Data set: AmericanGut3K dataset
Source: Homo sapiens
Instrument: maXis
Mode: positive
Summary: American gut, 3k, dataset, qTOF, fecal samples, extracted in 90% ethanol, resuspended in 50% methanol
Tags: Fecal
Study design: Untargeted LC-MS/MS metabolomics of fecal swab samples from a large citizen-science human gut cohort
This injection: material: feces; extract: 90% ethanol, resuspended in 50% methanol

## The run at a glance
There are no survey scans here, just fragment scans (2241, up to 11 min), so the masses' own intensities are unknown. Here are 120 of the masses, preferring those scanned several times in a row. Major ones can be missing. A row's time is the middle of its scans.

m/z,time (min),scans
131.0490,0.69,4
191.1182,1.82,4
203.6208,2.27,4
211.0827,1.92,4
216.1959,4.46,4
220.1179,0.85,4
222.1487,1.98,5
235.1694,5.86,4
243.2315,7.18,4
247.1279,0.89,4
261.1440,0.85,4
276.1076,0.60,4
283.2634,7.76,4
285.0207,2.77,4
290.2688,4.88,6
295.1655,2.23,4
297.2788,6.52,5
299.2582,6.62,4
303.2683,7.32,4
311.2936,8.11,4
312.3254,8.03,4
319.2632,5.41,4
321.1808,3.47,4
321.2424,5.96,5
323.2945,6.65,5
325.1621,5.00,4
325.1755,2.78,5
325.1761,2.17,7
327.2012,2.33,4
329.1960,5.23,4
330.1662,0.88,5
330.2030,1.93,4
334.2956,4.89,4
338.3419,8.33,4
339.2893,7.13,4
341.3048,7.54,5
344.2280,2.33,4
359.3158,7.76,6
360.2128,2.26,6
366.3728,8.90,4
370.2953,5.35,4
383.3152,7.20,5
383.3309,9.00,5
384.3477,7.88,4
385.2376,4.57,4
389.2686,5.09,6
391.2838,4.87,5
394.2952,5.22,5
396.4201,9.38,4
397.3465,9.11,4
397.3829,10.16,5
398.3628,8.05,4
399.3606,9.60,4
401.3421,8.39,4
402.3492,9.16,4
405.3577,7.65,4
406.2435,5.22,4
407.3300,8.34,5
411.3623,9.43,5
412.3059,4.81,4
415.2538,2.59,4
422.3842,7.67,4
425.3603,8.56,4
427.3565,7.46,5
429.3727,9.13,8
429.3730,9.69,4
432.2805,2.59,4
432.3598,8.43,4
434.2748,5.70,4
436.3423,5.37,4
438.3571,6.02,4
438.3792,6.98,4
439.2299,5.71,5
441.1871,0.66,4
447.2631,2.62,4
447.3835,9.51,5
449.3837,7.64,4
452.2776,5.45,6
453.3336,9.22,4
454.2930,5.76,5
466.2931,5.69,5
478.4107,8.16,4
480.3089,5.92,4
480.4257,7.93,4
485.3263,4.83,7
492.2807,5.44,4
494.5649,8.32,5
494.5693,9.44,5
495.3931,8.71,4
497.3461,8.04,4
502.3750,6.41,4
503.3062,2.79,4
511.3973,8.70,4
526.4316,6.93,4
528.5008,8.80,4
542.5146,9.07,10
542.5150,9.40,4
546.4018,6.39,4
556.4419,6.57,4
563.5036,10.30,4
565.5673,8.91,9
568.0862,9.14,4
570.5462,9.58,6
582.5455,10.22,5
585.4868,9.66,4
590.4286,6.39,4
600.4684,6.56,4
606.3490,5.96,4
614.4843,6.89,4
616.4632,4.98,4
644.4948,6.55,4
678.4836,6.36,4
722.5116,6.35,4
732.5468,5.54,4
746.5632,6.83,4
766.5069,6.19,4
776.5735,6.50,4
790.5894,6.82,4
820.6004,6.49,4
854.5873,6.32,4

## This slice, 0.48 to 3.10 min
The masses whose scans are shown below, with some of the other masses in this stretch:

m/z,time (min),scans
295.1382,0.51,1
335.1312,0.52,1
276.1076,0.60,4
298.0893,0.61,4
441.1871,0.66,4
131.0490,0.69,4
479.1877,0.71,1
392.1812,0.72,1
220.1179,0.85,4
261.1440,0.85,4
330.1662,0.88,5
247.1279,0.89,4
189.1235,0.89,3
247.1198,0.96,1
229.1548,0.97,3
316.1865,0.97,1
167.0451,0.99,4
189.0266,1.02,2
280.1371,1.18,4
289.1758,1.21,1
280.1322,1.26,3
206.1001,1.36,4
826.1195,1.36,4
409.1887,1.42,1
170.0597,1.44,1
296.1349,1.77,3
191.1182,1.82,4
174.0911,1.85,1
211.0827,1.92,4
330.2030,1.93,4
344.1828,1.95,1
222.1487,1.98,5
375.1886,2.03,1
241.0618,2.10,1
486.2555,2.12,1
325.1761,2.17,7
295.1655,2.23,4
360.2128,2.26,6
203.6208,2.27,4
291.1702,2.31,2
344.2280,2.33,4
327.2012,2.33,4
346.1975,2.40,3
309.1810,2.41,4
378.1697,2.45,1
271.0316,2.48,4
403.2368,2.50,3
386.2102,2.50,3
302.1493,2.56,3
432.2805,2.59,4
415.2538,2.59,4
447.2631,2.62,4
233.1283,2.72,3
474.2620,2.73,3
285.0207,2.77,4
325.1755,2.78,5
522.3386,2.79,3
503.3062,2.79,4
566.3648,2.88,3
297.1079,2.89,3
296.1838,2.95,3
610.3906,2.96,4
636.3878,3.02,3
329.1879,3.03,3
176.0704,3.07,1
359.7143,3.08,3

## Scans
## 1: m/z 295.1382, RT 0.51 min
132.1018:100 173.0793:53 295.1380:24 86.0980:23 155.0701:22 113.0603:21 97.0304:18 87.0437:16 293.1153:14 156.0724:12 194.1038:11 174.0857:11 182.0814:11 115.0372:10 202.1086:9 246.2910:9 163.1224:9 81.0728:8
Low-mass fragments fit 163.1224 C10H15N2+, 132.1018 C6H14NO2+, 87.0437 C4H7O2+.

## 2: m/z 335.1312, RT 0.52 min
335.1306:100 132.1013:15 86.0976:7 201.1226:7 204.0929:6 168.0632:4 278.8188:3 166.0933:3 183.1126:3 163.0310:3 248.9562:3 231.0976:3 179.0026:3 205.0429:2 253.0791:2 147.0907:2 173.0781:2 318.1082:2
Mass differences fit C6H10O5 to 173.0781. Low-mass fragments fit 132.1013 C6H14NO2+.

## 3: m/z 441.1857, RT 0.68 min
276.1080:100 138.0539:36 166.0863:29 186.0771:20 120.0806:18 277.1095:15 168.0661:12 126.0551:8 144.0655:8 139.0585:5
C20H29N2O9+; most likely C20H28N2O9 as [M+H]+. No structure assigned.
Peak assignments: 120.0806 = C8H10N+ | 126.0551 = C6H8NO2+ | 138.0539 = C7H8NO2+ | 144.0655 = C6H10NO3+ | 166.0863 = C9H12NO2+ | 276.1080 = C11H18NO7+

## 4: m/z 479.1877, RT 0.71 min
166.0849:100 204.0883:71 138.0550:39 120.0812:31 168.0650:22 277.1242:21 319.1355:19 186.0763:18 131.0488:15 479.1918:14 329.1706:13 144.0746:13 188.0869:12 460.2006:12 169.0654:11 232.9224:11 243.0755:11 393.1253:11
Composition C19H31N2O12+; not identified further. This scan alone may not settle the call.
Peak assignments: 120.0812 = C8H10N+ | 131.0488 = C9H7O+ | 138.0550 = C7H8NO2+ | 166.0849 = C9H12NO2+ | 168.0650 = C8H10NO3+ | 186.0763 = C8H12NO4+ | 204.0883 = C11H12N2O2+• | 243.0755 = C13H11N2O3+ | 329.1706 = C15H25N2O6+ | 393.1253 = C15H23NO11+•
Chance of each structure for C19H32N2O13 [M+H-H2O]+: (NAG)(NAM)-None, CC(=O)NC1C(OC2C(CO)OC(O)C(NC(C)=O)C2OC(C)C(=O)O)OC(CO)C(O)C1O: 0.42 | beta-MurNAc-(1->4)-GlcpNAc, CC(=O)NC1C(O)OC(CO)C(OC2OC(CO)C(O)C(OC(C)C(=O)O)C2NC(C)=O)C1O: 0.03 | something else: 0.55

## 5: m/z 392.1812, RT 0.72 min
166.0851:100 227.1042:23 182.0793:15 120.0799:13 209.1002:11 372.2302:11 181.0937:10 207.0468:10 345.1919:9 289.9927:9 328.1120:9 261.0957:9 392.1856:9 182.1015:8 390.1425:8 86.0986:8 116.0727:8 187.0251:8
Tentative composition C19H26N3O6+.
Peak assignments: 120.0799 = C8H10N+ | 166.0851 = C9H12NO2+ | 182.1015 = C6H16NO5+ | 227.1042 = C13H13N3O+•

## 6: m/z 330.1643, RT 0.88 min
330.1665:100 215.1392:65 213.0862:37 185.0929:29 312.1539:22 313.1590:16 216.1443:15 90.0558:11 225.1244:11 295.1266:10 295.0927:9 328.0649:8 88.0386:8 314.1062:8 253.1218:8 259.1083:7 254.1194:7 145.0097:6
Mass differences fit H2O to 312.1539, H2O + NH3 to 295.1266. Low-mass fragments fit 88.0386 C3H6NO2+.

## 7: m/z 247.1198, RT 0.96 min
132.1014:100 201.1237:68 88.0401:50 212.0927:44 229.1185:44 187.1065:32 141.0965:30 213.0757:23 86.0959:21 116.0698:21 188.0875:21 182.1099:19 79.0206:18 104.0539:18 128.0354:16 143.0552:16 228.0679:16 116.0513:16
Low-mass fragments fit 132.1014 C6H14NO2+, 116.0698 C5H10NO2+, 86.0959 C5H12N+. Possible markers: 86.0959 (leucine or isoleucine immonium).

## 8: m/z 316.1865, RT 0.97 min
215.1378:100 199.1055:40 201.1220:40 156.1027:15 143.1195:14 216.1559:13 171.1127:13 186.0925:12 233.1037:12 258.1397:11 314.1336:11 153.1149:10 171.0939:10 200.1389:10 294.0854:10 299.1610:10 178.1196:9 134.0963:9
Tentative composition C14H26N3O5+.
Peak assignments: 134.0963 = C9H12N+ | 171.1127 = C8H15N2O2+ | 200.1389 = C9H18N3O2+ | 201.1220 = C9H17N2O3+ | 215.1378 = C10H19N2O3+ | 233.1037 = C13H15NO3+•

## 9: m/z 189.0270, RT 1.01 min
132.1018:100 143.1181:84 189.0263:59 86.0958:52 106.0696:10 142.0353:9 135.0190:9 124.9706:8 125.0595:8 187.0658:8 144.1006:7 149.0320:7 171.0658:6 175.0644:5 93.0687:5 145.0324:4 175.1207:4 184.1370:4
Composition C7H6N2NaO3+; not identified further. This ion alone may not settle the call. Some main peaks are unassigned, so the spectrum may be mixed.

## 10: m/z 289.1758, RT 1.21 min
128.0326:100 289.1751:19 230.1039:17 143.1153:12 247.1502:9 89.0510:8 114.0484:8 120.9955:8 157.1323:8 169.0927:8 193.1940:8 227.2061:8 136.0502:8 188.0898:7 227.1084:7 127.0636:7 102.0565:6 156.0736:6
Composition C13H25N2O5+; not identified further. This scan alone may not settle the call. Some main peaks are unassigned, so the spectrum may be mixed.

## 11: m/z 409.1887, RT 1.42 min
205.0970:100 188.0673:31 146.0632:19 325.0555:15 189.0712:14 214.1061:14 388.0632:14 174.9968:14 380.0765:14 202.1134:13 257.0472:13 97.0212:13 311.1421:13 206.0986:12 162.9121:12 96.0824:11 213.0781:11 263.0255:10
Tentative composition C22H25N4O4+. This scan alone may not settle the call.

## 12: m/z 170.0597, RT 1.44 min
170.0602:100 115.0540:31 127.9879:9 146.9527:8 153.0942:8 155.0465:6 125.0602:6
Tentative composition C11H8NO+.

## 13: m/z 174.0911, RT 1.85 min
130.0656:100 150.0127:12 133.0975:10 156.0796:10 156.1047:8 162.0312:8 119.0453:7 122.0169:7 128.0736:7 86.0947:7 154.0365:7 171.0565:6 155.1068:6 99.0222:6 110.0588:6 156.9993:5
C11H12NO+; most likely C11H11NO as [M+H]+. No structure assigned.
Peak assignments: 110.0588 = C6H8NO+ (loss of C5H4) | 130.0656 = C9H8N+ (loss of C2H4O) | 156.0796 = C11H10N+ (loss of H2O)

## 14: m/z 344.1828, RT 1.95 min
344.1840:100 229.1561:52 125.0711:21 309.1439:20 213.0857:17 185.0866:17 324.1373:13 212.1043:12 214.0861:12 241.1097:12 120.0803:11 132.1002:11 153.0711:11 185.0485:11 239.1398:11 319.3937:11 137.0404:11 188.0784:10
Mass differences fit H2O + NH3 to 309.1439. Low-mass fragments fit 125.0711 C6H9N2O+, 120.0803 C8H10N+. Possible markers: 120.0803 (phenylalanine immonium).

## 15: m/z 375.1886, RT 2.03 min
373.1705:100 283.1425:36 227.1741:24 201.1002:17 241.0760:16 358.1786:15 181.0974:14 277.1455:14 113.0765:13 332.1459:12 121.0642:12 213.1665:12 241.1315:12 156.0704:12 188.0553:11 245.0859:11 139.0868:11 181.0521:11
Low-mass fragments fit 121.0642 C8H9O+.

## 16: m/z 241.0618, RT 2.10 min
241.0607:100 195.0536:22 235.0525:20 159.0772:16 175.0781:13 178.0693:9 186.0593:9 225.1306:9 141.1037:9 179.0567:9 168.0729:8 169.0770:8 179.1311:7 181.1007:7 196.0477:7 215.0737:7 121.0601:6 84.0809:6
Unknown.

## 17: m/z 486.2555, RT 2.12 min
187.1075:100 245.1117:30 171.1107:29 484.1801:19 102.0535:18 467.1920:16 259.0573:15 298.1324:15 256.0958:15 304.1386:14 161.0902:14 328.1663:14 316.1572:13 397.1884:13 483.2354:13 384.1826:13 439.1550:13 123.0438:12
Low-mass fragments fit 123.0438 C7H7O2+.

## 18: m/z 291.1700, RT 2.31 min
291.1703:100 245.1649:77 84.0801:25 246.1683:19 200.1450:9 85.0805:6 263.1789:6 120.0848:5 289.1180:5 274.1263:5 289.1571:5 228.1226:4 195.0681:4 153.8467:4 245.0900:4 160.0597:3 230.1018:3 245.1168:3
C16H23N2O3+; most likely C16H22N2O3 as [M+H]+. No structure assigned.
Peak assignments: 84.0801 = C5H10N+ | 245.1168 = C15H17O3+ (loss of CH6N2) | 245.1649 = C15H21N2O+ (loss of CH2O2) | 291.1703 = precursor

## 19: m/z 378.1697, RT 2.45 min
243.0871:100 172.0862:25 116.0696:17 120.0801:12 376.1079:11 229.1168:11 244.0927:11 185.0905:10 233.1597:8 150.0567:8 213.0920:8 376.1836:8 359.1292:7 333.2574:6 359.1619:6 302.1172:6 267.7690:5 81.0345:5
Low-mass fragments fit 172.0862 C10H10N3+, 120.0801 C8H10N+.

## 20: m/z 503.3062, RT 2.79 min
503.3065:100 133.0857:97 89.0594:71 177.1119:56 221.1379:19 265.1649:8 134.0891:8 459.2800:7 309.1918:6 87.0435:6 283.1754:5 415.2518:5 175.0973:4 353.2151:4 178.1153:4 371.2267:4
[M+H]+, C22H46O12, OCCOCCOCCOCCOCCOCCOCCOCCOCCOCCOCCO, undecaethylene glycol [level 2].
Peak assignments: 87.0435 = C4H7O2+ | 89.0594 = C4H9O2+ from *CCOCCO | 133.0857 = C6H13O3+ from *CCOCCOCCO | 177.1119 = C8H17O4+ from *CCOCCOCCOCCO | 221.1379 = C10H21O5+ from *CCOCCOCCOCCOCCO | 283.1754 = C12H27O7+ from *OCCOCCOCCOCCOCCOCCO | 503.3065 = precursor

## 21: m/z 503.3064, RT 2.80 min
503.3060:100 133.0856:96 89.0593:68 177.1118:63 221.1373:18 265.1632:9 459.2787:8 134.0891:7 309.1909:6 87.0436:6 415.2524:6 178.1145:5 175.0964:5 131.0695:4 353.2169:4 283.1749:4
C22H46O12, seen as [M+H]+. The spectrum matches undecaethylene glycol, OCCOCCOCCOCCOCCOCCOCCOCCOCCOCCOCCO (MSI level 2).
Peak assignments: 87.0436 = C4H7O2+ | 89.0593 = C4H9O2+ from *CCOCCO | 131.0695 = C6H11O3+ | 133.0856 = C6H13O3+ from *CCOCCOCCO | 175.0964 = C8H15O4+ | 177.1118 = C8H17O4+ from *CCOCCOCCOCCO | 221.1373 = C10H21O5+ from *CCOCCOCCOCCOCCO | 265.1632 = C12H25O6+ from *CCOCCOCCOCCOCCOCCO | 283.1749 = C12H27O7+ from *OCCOCCOCCOCCOCCOCCO | 503.3060 = precursor

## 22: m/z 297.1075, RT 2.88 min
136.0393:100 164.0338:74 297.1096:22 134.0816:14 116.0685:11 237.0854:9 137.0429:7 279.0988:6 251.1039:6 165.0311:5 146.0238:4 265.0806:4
Likely COC(=O)C(NC(=O)c1cccc(NC=O)c1O)C(C)O (C13H16N2O6, [M+H]+).
Peak assignments: 134.0816 = C5H12NO3+ from *NC(C(=O)OC)C(C)O | 136.0393 = C7H6NO2+ from *c1cccc(NC=O)c1O | 164.0338 = C8H6NO3+ from *C(=O)c1cccc(NC=O)c1O | 237.0854 = C11H13N2O4+ from *C(NC(=O)c1cccc(NC=O)c1O)C(C)O | 265.0806 = C12H13N2O5+ (loss of CH4O) | 297.1096 = precursor
Chance of each structure for C13H16N2O6 [M+H]+: COC(=O)C(NC(=O)c1cccc(NC=O)c1O)C(C)O: 0.80 | something else: 0.20

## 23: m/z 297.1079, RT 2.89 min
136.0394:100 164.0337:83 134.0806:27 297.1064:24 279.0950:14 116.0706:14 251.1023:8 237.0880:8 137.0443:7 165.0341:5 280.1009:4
C13H16N2O6, [M+H]+: methyl 2-[(3-formamido-2-hydroxybenzoyl)amino]-3-hydroxybutanoate or an isomer (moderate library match). COC(=O)C(NC(=O)c1cccc(NC=O)c1O)C(C)O.
Peak assignments: 116.0706 = C5H10NO2+ | 134.0806 = C5H12NO3+ | 136.0394 = C7H6NO2+ | 164.0337 = C8H6NO3+ | 251.1023 = C12H15N2O4+ (loss of CH2O2) | 297.1064 = precursor

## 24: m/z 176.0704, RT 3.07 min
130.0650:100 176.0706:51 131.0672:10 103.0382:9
C10H10NO2+; most likely C10H9NO2 as [M+H]+. No structure assigned.
Peak assignments: 130.0650 = C9H8N+ (loss of CH2O2) | 176.0706 = precursor

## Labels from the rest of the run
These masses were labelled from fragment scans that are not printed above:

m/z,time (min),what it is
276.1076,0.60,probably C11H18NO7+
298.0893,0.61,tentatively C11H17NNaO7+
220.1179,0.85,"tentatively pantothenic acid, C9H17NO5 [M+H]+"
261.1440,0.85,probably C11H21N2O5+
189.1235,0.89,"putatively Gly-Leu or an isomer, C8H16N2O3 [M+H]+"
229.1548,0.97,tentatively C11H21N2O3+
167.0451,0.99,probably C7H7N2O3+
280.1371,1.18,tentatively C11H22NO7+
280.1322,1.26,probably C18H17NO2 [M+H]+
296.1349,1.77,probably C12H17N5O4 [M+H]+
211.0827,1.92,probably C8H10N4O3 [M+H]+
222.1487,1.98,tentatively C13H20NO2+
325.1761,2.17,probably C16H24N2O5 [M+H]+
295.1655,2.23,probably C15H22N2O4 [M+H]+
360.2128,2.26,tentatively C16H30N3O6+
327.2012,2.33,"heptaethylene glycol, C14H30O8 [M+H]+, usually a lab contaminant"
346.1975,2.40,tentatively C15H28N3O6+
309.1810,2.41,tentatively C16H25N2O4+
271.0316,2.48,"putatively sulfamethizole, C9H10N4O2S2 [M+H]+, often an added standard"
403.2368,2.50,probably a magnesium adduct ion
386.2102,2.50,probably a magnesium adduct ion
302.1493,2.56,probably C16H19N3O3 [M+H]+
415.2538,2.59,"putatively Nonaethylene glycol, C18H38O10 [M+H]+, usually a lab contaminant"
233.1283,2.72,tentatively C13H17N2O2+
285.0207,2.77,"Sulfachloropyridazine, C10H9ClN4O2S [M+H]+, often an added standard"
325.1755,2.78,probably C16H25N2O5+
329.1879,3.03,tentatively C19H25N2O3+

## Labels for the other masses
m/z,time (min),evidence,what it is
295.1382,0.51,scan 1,unknown
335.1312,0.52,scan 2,unknown
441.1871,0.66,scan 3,probably C20H28N2O9 [M+H]+
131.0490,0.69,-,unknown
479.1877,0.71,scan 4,probably C19H31N2O12+
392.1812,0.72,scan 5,tentatively C19H26N3O6+
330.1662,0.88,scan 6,unknown
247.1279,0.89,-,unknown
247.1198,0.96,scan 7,unknown
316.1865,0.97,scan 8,tentatively C14H26N3O5+
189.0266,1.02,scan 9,probably C7H6N2NaO3+ (the spectrum may be mixed)
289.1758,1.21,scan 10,probably C13H25N2O5+ (the spectrum may be mixed)
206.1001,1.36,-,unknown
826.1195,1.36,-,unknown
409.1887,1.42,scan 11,tentatively C22H25N4O4+
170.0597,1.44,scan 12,tentatively C11H8NO+
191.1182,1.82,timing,probably [M+NH4]+ of the molecule that gives 174.0911 (C11H11NO)
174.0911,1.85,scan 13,probably C11H11NO [M+H]+
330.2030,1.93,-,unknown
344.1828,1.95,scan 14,unknown
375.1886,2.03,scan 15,unknown
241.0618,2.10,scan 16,unknown
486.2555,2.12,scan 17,unknown
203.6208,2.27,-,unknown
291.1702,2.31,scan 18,probably C16H22N2O3 [M+H]+
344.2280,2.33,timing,"probably [M+NH4]+ of the molecule that gives 327.2012 (heptaethylene glycol), usually a lab contaminant"
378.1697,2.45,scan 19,unknown
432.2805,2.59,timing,"probably [M+NH4]+ of the molecule that gives 415.2538 (putatively Nonaethylene glycol), usually a lab contaminant"
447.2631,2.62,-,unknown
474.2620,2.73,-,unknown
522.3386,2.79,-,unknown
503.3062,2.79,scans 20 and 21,"putatively undecaethylene glycol, C22H46O12 [M+H]+, usually a lab contaminant"
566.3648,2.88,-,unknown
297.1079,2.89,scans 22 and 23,"likely COC(=O)C(NC(=O)c1cccc(NC=O)c1O)C(C)O, C13H16N2O6 [M+H]+"
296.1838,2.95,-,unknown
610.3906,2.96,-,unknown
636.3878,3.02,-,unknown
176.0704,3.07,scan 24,probably C10H9NO2 [M+H]+
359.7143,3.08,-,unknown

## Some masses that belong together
- At 1.85 min, 2 masses probably come from one molecule, C11H11NO: 174.0911 [M+H]+ and 191.1182 [M+NH4]+.
- At 2.33 min, 2 masses probably come from one molecule, heptaethylene glycol (C14H30O8), usually a lab contaminant: 327.2012 [M+H]+ and 344.2280 [M+NH4]+.
- At 2.59 min, 2 masses probably come from one molecule, putatively Nonaethylene glycol (C18H38O10), usually a lab contaminant: 415.2538 [M+H]+ and 432.2805 [M+NH4]+.